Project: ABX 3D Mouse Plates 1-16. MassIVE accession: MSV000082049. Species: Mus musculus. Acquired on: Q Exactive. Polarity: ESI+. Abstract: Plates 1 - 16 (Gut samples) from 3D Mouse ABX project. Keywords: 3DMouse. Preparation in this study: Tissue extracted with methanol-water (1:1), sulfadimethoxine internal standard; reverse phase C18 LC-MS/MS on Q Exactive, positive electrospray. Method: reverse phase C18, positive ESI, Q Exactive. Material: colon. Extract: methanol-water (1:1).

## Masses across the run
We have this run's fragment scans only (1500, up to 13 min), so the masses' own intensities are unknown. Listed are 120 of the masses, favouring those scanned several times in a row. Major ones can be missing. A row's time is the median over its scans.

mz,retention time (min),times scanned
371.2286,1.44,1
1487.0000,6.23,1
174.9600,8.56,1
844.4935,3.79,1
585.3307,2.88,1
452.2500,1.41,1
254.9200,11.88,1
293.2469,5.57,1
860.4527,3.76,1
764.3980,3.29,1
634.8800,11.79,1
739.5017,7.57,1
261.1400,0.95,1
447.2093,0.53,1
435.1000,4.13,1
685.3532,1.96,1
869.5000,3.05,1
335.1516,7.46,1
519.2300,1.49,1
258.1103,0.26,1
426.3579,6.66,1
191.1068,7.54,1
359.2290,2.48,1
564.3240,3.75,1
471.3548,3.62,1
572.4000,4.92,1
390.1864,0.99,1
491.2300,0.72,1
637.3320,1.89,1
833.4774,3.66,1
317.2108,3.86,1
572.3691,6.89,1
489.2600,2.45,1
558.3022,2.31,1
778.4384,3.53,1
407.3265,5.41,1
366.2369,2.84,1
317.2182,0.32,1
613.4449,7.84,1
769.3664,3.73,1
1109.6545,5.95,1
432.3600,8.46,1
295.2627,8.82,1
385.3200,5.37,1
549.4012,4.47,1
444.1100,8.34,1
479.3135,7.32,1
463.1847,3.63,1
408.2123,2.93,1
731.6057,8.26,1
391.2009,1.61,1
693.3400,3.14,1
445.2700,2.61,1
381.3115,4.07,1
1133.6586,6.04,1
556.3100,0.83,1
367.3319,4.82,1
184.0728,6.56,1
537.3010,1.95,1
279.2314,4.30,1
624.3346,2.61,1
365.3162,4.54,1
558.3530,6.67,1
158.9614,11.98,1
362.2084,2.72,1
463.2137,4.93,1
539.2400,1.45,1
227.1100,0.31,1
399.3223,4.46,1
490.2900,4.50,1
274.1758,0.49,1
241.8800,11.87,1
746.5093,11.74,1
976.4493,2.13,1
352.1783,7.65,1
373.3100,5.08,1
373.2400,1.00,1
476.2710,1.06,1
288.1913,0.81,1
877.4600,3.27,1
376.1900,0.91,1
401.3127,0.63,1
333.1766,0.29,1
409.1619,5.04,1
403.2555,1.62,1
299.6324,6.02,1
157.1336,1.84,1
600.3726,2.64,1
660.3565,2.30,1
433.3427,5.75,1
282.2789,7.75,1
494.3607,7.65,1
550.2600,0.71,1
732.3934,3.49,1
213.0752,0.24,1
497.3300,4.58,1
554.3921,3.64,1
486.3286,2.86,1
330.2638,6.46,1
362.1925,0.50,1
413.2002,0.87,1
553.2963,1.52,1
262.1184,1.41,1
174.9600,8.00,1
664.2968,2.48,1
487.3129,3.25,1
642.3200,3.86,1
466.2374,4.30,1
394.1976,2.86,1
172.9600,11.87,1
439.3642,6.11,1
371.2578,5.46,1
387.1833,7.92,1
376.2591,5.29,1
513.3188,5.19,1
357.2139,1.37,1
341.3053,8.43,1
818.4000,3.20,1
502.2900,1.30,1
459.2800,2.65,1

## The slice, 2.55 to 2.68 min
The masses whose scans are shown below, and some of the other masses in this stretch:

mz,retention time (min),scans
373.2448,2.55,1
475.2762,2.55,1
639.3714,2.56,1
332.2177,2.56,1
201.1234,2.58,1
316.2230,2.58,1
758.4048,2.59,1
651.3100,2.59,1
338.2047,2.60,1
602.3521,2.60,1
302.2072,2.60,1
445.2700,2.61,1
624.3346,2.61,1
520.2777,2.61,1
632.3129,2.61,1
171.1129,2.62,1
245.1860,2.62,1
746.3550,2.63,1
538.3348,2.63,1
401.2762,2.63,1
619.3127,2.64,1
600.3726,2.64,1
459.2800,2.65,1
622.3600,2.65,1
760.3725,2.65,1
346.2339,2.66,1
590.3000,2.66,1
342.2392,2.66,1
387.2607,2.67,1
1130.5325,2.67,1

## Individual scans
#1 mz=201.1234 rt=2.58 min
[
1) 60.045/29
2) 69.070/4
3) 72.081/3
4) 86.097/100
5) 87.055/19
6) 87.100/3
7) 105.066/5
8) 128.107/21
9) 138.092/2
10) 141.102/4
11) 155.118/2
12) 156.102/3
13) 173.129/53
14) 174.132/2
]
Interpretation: The ion is C9H17N2O3+. Likely class: Carboxylic acids and derivatives.
Annotated peaks: 173.129 C8H17N2O2+ (loss of CO) | 141.102 C7H13N2O+ (loss of C2H4O2) | 128.107 C7H14NO+ (loss of C2H3NO2) | 105.066 C3H9N2O2+ (loss of C6H8O) | 87.055 C3H7N2O+ | 86.097 C5H12N+ | 60.045 C2H6NO+

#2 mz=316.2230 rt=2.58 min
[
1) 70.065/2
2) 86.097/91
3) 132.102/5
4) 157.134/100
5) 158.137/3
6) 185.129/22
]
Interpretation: Ion C15H30N3O4+, likely [M+H]+ of C15H29N3O4; structure open.
Annotated peaks: 185.129 C9H17N2O2+ | 157.134 C8H17N2O+ | 132.102 C6H14NO2+ | 86.097 C5H12N+
Possible structures for C15H29N3O4 [M+H]+ (probability): Ala-Ile-Ile, CCC(C)C(NC(=O)C(NC(=O)C(C)N)C(C)CC)C(=O)O: 8% | Ala-Ile-Leu, CCC(C)C(NC(=O)C(C)N)C(=O)NC(CC(C)C)C(=O)O: 6% | Ala-Leu-Ile, CCC(C)C(NC(=O)C(CC(C)C)NC(=O)C(C)N)C(=O)O: 5% | Ala-Leu-Leu, CC(C)CC(NC(=O)C(CC(C)C)NC(=O)C(C)N)C(=O)O: 3% | none of these: 78%

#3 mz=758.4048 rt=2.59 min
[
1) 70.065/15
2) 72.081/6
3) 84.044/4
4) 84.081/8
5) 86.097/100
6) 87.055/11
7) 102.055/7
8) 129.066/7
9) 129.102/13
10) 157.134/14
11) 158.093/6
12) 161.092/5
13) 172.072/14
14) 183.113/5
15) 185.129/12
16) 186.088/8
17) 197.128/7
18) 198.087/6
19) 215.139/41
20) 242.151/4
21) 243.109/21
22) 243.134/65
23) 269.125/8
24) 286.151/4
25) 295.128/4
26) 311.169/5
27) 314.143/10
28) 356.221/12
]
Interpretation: Ion C32H56N9O12+, likely [M+H]+ of C32H55N9O12; structure open.
Annotated peaks: 314.143 C7H20N7O7+ | 243.134 C11H19N2O4+ | 243.109 C9H15N4O4+ | 242.151 C11H20N3O3+ | 215.139 C10H19N2O3+ | 198.087 C8H12N3O3+ | 197.128 C10H17N2O2+ | 186.088 C7H12N3O3+ | 185.129 C9H17N2O2+ | 183.113 C9H15N2O2+ | 172.072 C6H10N3O3+ | 161.092 C6H13N2O3+ | 158.093 C6H12N3O2+ | 157.134 C8H17N2O+ | 129.066 C5H9N2O2+ | 102.055 C4H8NO2+ | 87.055 C3H7N2O+ | 86.097 C5H12N+ | 84.081 C5H10N+ | 72.081 C4H10N+ | 70.065 C4H8N+

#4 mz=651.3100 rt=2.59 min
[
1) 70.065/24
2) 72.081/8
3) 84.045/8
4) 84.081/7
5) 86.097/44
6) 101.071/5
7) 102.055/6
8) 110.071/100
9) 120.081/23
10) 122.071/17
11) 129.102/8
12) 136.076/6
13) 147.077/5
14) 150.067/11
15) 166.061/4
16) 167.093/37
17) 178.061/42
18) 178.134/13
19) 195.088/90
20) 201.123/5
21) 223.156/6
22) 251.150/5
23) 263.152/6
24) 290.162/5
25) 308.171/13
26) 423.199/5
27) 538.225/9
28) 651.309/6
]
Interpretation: Fragments with one fitting formula: 136.076 C8H10NO+, 122.071 C6H8N3+, 120.081 C8H10N+, 110.071 C5H8N3+, 102.055 C4H8NO2+, 86.097 C5H12N+, 84.081 C5H10N+, 84.045 C4H6NO+, 72.081 C4H10N+, 70.065 C4H8N+. Possible markers: 120.081 (phenylalanine immonium), 110.071 (histidine immonium), 86.097 (leucine or isoleucine immonium). Formula: undetermined. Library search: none.

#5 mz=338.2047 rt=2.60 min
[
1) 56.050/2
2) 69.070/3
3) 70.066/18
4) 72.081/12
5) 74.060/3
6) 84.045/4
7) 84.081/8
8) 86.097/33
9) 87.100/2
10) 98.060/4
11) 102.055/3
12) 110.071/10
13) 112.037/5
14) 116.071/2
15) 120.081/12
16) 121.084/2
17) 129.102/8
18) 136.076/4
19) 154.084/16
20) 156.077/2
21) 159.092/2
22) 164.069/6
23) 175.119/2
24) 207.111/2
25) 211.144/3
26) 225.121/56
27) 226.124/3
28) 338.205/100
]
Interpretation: Comes out with scan 2, and together they fit one molecule, C15H29N3O4, as [M+H]+ there and [M+Na]+ here. So this ion is probably C15H29N3NaO4+.
Annotated peaks: 338.205 C15H29N3NaO4+ precursor | 225.121 C9H18N2NaO3+ | 211.144 C11H19N2O2+ | 164.069 C7H11NNaO2+ | 154.084 C6H13NNaO2+ | 136.076 C8H10NO+ | 120.081 C8H10N+ | 116.071 C5H10NO2+ | 112.037 C3H7NNaO2+ | 110.071 C5H8N3+ | 102.055 C4H8NO2+ | 98.060 C5H8NO+ | 86.097 C5H12N+ | 84.081 C5H10N+ | 84.045 C4H6NO+ | 74.060 C3H8NO+ | 72.081 C4H10N+ | 70.066 C4H8N+ | 69.070 C5H9+

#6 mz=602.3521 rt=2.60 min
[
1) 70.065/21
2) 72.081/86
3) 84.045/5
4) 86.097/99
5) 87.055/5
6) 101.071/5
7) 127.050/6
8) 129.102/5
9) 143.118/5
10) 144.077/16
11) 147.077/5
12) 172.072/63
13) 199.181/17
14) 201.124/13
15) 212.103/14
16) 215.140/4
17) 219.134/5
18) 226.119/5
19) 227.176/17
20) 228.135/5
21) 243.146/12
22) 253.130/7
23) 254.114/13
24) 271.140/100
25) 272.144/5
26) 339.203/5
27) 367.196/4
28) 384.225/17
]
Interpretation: Ion formula probably C26H48N7O9+.
Annotated peaks: 254.114 C11H16N3O4+ | 253.130 C11H17N4O3+ | 243.146 C10H19N4O3+ | 228.135 C10H18N3O3+ | 227.176 C12H23N2O2+ | 226.119 C10H16N3O3+ | 219.134 C9H19N2O4+ | 215.140 C10H19N2O3+ | 212.103 C9H14N3O3+ | 201.124 C9H17N2O3+ | 199.181 C11H23N2O+ | 172.072 C6H10N3O3+ | 147.077 C5H11N2O3+ | 144.077 C5H10N3O2+ | 143.118 C7H15N2O+ | 127.050 C5H7N2O2+ | 101.071 C4H9N2O+ | 87.055 C3H7N2O+ | 86.097 C5H12N+ | 84.045 C4H6NO+ | 72.081 C4H10N+ | 70.065 C4H8N+

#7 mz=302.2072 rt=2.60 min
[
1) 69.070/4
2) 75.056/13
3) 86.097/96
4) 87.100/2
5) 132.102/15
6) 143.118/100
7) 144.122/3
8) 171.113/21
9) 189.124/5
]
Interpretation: Ion C14H28N3O4+, likely [M+H]+ of C14H27N3O4; structure open.
Annotated peaks: 189.124 C8H17N2O3+ | 171.113 C8H15N2O2+ | 143.118 C7H15N2O+ | 132.102 C6H14NO2+ | 86.097 C5H12N+ | 75.056 C2H7N2O+
Possible structures for C14H27N3O4 [M+H]+ (probability): Gly-Ile-Ile, CCC(C)C(NC(=O)C(NC(=O)CN)C(C)CC)C(=O)O: 17% | Gly-Leu-Ile, CCC(C)C(NC(=O)C(CC(C)C)NC(=O)CN)C(=O)O: 5% | Gly-Ile-Leu, CCC(C)C(NC(=O)CN)C(=O)NC(CC(C)C)C(=O)O: 4% | none of these: 74%

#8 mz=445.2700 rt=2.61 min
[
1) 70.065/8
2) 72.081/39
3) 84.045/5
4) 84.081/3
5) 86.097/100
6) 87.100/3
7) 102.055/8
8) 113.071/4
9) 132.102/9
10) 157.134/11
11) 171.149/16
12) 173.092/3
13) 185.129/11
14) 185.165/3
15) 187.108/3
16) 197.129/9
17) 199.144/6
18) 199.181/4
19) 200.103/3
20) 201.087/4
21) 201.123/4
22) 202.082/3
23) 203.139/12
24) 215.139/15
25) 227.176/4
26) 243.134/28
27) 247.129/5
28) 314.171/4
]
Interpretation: Tentative formulas, best first: C25H37N2O5+ 0.69. Assuming C25H37N2O5+: peaks explained: 247.129 C10H19N2O5+, 243.134 C11H19N2O4+, 215.139 C10H19N2O3+, 203.139 C9H19N2O3+, 201.123 C9H17N2O3+, 199.181 C11H23N2O+, 199.144 C10H19N2O2+, 197.129 C10H17N2O2+, 185.129 C9H17N2O2+, 171.149 C9H19N2O+, 157.134 C8H17N2O+, 132.102 C6H14NO2+, 113.071 C5H9N2O+, 102.055 C4H8NO2+, 86.097 C5H12N+, 84.045 C4H6NO+, 72.081 C4H10N+, 70.065 C4H8N+. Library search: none.

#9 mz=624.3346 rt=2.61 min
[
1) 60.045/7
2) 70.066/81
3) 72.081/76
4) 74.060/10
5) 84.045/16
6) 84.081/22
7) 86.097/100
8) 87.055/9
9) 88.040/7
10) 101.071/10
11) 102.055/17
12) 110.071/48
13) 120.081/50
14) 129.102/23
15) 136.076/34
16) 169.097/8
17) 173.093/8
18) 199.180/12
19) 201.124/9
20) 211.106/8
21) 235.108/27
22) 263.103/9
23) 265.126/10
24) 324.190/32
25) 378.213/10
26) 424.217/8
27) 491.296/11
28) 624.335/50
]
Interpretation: Ion formula probably C28H46N7O9+. This ion alone may not settle the call.
Annotated peaks: 624.335 C28H46N7O9+ precursor | 424.217 C14H30N7O8+ | 265.126 C7H17N6O5+ | 235.108 C12H15N2O3+ | 201.124 C9H17N2O3+ | 199.180 C11H23N2O+ | 173.093 C7H13N2O3+ | 169.097 C8H13N2O2+ | 136.076 C8H10NO+ | 120.081 C8H10N+ | 110.071 C5H8N3+ | 102.055 C4H8NO2+ | 101.071 C4H9N2O+ | 88.040 C3H6NO2+ | 87.055 C3H7N2O+ | 86.097 C5H12N+ | 84.081 C5H10N+ | 84.045 C4H6NO+ | 74.060 C3H8NO+ | 72.081 C4H10N+ | 70.066 C4H8N+ | 60.045 C2H6NO+

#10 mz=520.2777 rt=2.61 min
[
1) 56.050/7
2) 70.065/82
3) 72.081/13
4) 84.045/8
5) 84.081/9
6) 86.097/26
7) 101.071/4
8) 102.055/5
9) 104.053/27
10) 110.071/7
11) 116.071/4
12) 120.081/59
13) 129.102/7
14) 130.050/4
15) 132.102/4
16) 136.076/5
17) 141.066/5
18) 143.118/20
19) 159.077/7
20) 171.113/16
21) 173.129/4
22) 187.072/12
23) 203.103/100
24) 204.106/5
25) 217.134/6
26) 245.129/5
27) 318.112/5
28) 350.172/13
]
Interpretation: Ion C25H38N5O7+, likely [M+H]+ of C25H37N5O7; structure open.
Annotated peaks: 350.172 C17H24N3O5+ | 245.129 C14H17N2O2+ | 217.134 C13H17N2O+ | 203.103 C8H15N2O4+ | 187.072 C7H11N2O4+ | 173.129 C8H17N2O2+ | 171.113 C8H15N2O2+ | 159.077 C6H11N2O3+ | 143.118 C7H15N2O+ | 141.066 C6H9N2O2+ | 136.076 C8H10NO+ | 132.102 C6H14NO2+ | 120.081 C8H10N+ | 110.071 C5H8N3+ | 102.055 C4H8NO2+ | 101.071 C4H9N2O+ | 86.097 C5H12N+ | 84.081 C5H10N+ | 84.045 C4H6NO+ | 72.081 C4H10N+ | 70.065 C4H8N+ | 56.050 C3H6N+

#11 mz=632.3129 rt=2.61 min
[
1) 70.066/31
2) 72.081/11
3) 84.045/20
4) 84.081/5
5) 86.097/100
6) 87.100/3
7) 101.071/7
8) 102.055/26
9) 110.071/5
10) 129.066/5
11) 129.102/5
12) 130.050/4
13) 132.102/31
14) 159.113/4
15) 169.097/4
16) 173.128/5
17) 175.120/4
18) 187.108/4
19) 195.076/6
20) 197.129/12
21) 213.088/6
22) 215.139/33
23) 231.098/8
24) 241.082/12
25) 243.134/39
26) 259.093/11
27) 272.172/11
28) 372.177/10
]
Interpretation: Ion C27H46N5O12+, likely [M+H]+ of C27H45N5O12; structure open.
Annotated peaks: 372.177 C16H26N3O7+ | 272.172 C11H22N5O3+ | 259.093 C10H15N2O6+ | 243.134 C11H19N2O4+ | 241.082 C10H13N2O5+ | 231.098 C9H15N2O5+ | 215.139 C10H19N2O3+ | 213.088 C9H13N2O4+ | 197.129 C10H17N2O2+ | 195.076 C9H11N2O3+ | 173.128 C8H17N2O2+ | 169.097 C8H13N2O2+ | 132.102 C6H14NO2+ | 130.050 C5H8NO3+ | 129.066 C5H9N2O2+ | 110.071 C5H8N3+ | 102.055 C4H8NO2+ | 101.071 C4H9N2O+ | 86.097 C5H12N+ | 84.081 C5H10N+ | 84.045 C4H6NO+ | 72.081 C4H10N+ | 70.066 C4H8N+

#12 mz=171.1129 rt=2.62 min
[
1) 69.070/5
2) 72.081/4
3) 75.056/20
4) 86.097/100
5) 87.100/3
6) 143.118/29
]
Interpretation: The ion is C8H15N2O2+. Likely class: Carboxylic acids and derivatives.
Annotated peaks: 143.118 C7H15N2O+ (loss of CO) | 86.097 C5H12N+ (loss of C3H3NO2) | 75.056 C2H7N2O+ (loss of C6H8O) | 72.081 C4H10N+ (loss of C4H5NO2) | 69.070 C5H9+

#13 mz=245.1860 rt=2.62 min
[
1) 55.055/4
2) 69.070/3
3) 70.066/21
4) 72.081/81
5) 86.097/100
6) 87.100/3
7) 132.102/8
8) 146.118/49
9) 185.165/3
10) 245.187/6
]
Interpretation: Ion C12H25N2O3+, likely [M+H]+ of C12H24N2O3; structure open. Likely class: Carboxylic acids and derivatives.
Annotated peaks: 245.187 C12H25N2O3+ precursor | 146.118 C7H16NO2+ (loss of C5H9NO) | 132.102 C6H14NO2+ | 86.097 C5H12N+ | 72.081 C4H10N+ | 70.066 C4H8N+

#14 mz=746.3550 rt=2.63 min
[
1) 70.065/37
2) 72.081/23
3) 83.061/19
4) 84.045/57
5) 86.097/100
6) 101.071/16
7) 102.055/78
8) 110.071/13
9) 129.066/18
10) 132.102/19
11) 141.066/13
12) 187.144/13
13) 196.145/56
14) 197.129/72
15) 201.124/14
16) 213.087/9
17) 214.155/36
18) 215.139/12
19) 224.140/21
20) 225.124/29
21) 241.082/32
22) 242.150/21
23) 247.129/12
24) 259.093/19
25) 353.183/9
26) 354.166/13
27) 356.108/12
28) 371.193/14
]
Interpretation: Fragments with one fitting formula: 141.066 C6H9N2O2+, 132.102 C6H14NO2+, 129.066 C5H9N2O2+, 110.071 C5H8N3+, 102.055 C4H8NO2+, 101.071 C4H9N2O+, 86.097 C5H12N+, 84.045 C4H6NO+, 83.061 C4H7N2+, 72.081 C4H10N+, 70.065 C4H8N+. Possible markers: 86.097 (leucine or isoleucine immonium), 84.045 (glutamate or glutamine fragment), 70.065 (proline immonium). Tentative formulas, best first: C30H56N3O18+ 0.13. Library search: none.

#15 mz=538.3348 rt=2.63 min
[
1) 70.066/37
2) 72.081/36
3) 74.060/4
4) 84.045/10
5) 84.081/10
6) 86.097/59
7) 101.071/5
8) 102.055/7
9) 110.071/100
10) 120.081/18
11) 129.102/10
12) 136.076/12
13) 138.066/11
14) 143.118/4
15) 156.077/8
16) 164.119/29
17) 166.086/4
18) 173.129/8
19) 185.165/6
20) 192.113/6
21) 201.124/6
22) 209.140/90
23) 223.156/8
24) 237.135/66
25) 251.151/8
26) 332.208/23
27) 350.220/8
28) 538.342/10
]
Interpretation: Ion C25H44N7O6+, likely [M+H]+ of C25H43N7O6; structure open. Likely class: Polypeptides.
Annotated peaks: 350.220 C17H28N5O3+ | 251.151 C12H19N4O2+ | 237.135 C11H17N4O2+ | 223.156 C11H19N4O+ | 209.140 C10H17N4O+ | 201.124 C9H17N2O3+ | 192.113 C10H14N3O+ | 185.165 C10H21N2O+ | 173.129 C8H17N2O2+ | 166.086 C9H12NO2+ | 164.119 C9H14N3+ | 156.077 C6H10N3O2+ | 143.118 C7H15N2O+ | 138.066 C6H8N3O+ | 136.076 C8H10NO+ | 120.081 C8H10N+ | 110.071 C5H8N3+ | 102.055 C4H8NO2+ | 101.071 C4H9N2O+ | 86.097 C5H12N+ | 84.081 C5H10N+ | 84.045 C4H6NO+ | 74.060 C3H8NO+ | 72.081 C4H10N+ | 70.066 C4H8N+

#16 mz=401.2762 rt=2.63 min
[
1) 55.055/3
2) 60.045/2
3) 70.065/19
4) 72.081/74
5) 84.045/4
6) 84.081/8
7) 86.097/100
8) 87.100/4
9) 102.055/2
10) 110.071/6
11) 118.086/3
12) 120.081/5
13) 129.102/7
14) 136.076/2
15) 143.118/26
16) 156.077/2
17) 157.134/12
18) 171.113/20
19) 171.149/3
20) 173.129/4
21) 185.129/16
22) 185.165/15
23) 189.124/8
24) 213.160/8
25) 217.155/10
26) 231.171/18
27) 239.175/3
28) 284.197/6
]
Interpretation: Ion C19H37N4O5+, likely [M+H]+ of C19H36N4O5; structure open.
Annotated peaks: 284.197 C14H26N3O3+ | 231.171 C11H23N2O3+ | 217.155 C10H21N2O3+ | 213.160 C11H21N2O2+ | 189.124 C8H17N2O3+ | 185.165 C10H21N2O+ | 185.129 C9H17N2O2+ | 173.129 C8H17N2O2+ | 171.113 C8H15N2O2+ | 157.134 C8H17N2O+ | 143.118 C7H15N2O+ | 120.081 C8H10N+ | 110.071 C5H8N3+ | 86.097 C5H12N+ | 84.081 C5H10N+ | 84.045 C4H6NO+ | 72.081 C4H10N+ | 70.065 C4H8N+

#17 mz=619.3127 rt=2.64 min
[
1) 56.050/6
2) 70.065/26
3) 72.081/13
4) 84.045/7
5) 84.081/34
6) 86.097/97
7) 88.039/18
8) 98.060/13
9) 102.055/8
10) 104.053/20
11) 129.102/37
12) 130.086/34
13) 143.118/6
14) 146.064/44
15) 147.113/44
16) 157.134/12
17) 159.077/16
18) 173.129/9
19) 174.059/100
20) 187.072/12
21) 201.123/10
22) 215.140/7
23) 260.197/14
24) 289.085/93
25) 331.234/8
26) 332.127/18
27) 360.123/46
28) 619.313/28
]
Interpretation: Ion C26H47N6O9S+, likely [M+H]+ of C26H46N6O9S; structure open. Likely class: Polypeptides.
Annotated peaks: 619.313 C26H47N6O9S+ precursor | 360.123 C14H22N3O6S+ | 331.234 C15H31N4O4+ | 260.197 C12H26N3O3+ | 215.140 C10H19N2O3+ | 201.123 C9H17N2O3+ | 187.072 C7H11N2O4+ | 174.059 C7H12NO2S+ | 173.129 C8H17N2O2+ | 159.077 C6H11N2O3+ | 157.134 C8H17N2O+ | 147.113 C6H15N2O2+ | 146.064 C6H12NOS+ | 143.118 C7H15N2O+ | 130.086 C6H12NO2+ | 104.053 C4H10NS+ | 102.055 C4H8NO2+ | 98.060 C5H8NO+ | 88.039 C3H6NO2+ | 86.097 C5H12N+ | 84.081 C5H10N+ | 84.045 C4H6NO+ | 72.081 C4H10N+ | 70.065 C4H8N+ | 56.050 C3H6N+
Possible structures for C26H46N6O9S [M+H]+ (probability): CCC(C)C(NC(=O)C(C)NC(=O)C(CC(=O)O)NC(=O)C(CCSC)NC(C)=O)C(=O)NC(CCCCN)C(=O)O (in silico): 15% | none of these: 85%

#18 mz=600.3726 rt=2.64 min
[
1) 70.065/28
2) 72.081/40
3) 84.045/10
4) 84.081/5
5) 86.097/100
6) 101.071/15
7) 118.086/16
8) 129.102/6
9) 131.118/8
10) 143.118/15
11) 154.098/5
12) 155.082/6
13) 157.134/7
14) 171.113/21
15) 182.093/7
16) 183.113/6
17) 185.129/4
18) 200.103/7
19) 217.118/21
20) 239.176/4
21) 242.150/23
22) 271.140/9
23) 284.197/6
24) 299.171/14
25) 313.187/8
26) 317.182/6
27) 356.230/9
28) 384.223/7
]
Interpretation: Ion C27H50N7O8+, likely [M+H]+ of C27H49N7O8; structure open.
Annotated peaks: 384.223 C17H30N5O5+ | 317.182 C13H25N4O5+ | 284.197 C14H26N3O3+ | 242.150 C11H20N3O3+ | 217.118 C9H17N2O4+ | 200.103 C8H14N3O3+ | 185.129 C9H17N2O2+ | 183.113 C9H15N2O2+ | 182.093 C8H12N3O2+ | 171.113 C8H15N2O2+ | 157.134 C8H17N2O+ | 155.082 C7H11N2O2+ | 154.098 C7H12N3O+ | 143.118 C7H15N2O+ | 131.118 C6H15N2O+ | 118.086 C5H12NO2+ | 101.071 C4H9N2O+ | 86.097 C5H12N+ | 84.081 C5H10N+ | 84.045 C4H6NO+ | 72.081 C4H10N+ | 70.065 C4H8N+

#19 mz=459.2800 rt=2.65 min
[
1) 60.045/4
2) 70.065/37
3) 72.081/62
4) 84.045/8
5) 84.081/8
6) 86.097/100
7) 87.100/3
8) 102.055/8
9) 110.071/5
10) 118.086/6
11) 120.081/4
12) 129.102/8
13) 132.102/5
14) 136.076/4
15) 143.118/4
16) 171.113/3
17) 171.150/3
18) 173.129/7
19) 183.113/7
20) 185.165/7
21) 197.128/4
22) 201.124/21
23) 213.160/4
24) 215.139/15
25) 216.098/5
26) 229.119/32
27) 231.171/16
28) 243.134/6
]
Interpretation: Ion formula probably C21H39N4O7+.
Annotated peaks: 243.134 C11H19N2O4+ | 231.171 C11H23N2O3+ | 229.119 C10H17N2O4+ | 216.098 C8H14N3O4+ | 215.139 C10H19N2O3+ | 201.124 C9H17N2O3+ | 197.128 C10H17N2O2+ | 185.165 C10H21N2O+ | 183.113 C9H15N2O2+ | 173.129 C8H17N2O2+ | 143.118 C7H15N2O+ | 132.102 C6H14NO2+ | 120.081 C8H10N+ | 118.086 C5H12NO2+ | 110.071 C5H8N3+ | 102.055 C4H8NO2+ | 86.097 C5H12N+ | 84.081 C5H10N+ | 84.045 C4H6NO+ | 72.081 C4H10N+ | 70.065 C4H8N+

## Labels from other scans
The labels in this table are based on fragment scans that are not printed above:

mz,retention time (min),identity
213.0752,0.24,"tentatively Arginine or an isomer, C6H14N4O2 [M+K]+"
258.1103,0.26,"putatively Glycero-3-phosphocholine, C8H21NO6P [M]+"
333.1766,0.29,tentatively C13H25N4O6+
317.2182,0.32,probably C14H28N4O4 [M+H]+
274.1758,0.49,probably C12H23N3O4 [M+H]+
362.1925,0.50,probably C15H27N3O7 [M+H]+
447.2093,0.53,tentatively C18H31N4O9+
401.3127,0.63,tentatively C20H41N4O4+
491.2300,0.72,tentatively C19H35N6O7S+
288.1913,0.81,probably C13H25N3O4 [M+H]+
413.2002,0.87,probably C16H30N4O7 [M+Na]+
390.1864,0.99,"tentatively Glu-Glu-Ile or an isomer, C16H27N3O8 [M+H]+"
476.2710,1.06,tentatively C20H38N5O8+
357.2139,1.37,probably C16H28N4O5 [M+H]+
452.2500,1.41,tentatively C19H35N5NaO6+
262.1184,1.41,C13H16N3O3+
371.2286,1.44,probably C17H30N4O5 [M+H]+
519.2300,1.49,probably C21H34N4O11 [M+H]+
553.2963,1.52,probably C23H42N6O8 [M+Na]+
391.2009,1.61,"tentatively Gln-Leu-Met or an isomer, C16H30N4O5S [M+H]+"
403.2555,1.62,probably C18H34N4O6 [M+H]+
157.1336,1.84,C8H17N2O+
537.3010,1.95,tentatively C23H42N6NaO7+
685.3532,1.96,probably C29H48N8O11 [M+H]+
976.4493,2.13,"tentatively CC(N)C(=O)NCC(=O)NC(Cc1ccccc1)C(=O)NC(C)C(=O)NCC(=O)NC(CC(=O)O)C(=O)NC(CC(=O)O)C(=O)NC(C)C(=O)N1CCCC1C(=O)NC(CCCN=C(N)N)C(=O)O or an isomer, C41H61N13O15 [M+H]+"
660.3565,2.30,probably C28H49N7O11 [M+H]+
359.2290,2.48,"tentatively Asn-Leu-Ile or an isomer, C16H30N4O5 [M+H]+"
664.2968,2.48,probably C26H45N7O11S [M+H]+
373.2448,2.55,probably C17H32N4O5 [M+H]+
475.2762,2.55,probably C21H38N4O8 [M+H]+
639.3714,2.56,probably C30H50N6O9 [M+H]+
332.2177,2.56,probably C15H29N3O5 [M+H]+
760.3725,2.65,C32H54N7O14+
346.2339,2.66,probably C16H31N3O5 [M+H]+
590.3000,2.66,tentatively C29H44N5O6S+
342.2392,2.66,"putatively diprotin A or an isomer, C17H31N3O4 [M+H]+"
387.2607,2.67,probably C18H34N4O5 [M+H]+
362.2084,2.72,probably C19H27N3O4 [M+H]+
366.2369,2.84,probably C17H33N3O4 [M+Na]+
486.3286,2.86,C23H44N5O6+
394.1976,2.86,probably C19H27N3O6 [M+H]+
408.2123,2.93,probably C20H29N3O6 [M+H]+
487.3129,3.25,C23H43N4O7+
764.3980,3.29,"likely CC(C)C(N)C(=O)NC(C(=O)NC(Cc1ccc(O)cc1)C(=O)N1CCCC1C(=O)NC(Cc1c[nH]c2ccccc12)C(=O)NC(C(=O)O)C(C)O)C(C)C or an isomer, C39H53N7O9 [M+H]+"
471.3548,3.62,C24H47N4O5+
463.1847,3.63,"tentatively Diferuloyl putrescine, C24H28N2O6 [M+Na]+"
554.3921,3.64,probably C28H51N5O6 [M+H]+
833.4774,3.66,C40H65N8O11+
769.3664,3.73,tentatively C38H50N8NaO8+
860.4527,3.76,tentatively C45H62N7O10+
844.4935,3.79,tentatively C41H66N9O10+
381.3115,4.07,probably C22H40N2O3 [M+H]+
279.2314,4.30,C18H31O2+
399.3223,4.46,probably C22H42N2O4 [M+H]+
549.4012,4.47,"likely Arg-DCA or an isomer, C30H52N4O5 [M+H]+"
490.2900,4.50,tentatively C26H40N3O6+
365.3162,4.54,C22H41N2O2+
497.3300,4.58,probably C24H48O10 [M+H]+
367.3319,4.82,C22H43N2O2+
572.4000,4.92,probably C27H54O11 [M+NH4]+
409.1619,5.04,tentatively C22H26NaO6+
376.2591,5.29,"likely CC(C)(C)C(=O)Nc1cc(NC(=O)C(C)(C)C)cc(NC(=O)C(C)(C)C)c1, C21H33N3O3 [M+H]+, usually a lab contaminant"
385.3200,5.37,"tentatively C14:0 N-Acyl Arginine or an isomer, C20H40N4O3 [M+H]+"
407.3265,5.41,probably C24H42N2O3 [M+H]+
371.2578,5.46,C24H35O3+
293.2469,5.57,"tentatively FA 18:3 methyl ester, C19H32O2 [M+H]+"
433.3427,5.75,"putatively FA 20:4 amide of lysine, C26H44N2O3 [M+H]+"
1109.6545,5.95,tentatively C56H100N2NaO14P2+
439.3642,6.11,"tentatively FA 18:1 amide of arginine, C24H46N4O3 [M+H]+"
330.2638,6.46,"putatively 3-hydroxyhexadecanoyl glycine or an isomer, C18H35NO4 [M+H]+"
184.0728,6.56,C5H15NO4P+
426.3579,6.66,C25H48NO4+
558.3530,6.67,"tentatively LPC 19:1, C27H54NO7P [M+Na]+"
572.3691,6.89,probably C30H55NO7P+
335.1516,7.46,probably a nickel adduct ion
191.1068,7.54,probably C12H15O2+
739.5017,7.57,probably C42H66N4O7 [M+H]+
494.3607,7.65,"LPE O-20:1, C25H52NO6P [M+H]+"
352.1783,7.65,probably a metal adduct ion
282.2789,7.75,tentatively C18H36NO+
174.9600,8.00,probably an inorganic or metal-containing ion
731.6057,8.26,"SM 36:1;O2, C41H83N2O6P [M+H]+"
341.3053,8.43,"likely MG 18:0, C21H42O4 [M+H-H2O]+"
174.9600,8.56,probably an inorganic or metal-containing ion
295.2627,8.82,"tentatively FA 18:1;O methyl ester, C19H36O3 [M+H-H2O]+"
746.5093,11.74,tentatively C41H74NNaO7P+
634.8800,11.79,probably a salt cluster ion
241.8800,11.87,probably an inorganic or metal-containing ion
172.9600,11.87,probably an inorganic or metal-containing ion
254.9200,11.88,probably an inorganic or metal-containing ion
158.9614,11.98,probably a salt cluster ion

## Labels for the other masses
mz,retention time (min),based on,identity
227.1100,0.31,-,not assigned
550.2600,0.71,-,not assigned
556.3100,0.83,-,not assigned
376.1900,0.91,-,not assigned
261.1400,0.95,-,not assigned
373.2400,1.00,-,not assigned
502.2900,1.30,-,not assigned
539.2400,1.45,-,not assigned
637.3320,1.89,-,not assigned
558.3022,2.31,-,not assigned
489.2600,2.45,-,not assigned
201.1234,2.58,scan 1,C9H17N2O3+
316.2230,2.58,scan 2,probably C15H29N3O4 [M+H]+
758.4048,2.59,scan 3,probably C32H55N9O12 [M+H]+
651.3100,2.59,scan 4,not assigned
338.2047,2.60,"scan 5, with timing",probably [M+Na]+ of the molecule that gives 316.2230 (C15H29N3O4)
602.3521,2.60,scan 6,tentatively C26H48N7O9+
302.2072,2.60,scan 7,probably C14H27N3O4 [M+H]+
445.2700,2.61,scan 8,not assigned
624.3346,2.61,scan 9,tentatively C28H46N7O9+
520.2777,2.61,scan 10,probably C25H37N5O7 [M+H]+
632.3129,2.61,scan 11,probably C27H45N5O12 [M+H]+
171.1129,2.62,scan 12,C8H15N2O2+
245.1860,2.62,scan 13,probably C12H24N2O3 [M+H]+
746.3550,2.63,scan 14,not assigned
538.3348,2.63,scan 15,probably C25H43N7O6 [M+H]+
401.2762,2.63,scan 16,probably C19H36N4O5 [M+H]+
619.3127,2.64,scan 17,probably C26H46N6O9S [M+H]+
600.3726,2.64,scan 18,probably C27H49N7O8 [M+H]+
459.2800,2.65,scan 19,tentatively C21H39N4O7+
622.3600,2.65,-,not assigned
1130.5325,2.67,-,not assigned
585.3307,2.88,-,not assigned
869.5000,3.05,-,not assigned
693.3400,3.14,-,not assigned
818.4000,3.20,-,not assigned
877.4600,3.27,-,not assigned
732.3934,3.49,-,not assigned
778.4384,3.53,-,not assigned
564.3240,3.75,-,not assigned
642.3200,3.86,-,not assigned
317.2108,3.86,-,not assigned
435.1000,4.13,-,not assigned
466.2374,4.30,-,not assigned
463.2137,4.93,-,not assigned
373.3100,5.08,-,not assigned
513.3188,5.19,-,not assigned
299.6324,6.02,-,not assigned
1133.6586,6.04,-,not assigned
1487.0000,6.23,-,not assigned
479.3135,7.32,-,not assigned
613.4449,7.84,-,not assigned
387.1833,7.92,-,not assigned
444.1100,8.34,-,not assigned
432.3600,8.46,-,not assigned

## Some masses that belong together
- At 2.58 min, 2 masses probably come from one molecule, C15H29N3O4: 316.2230 [M+H]+ and 338.2047 [M+Na]+.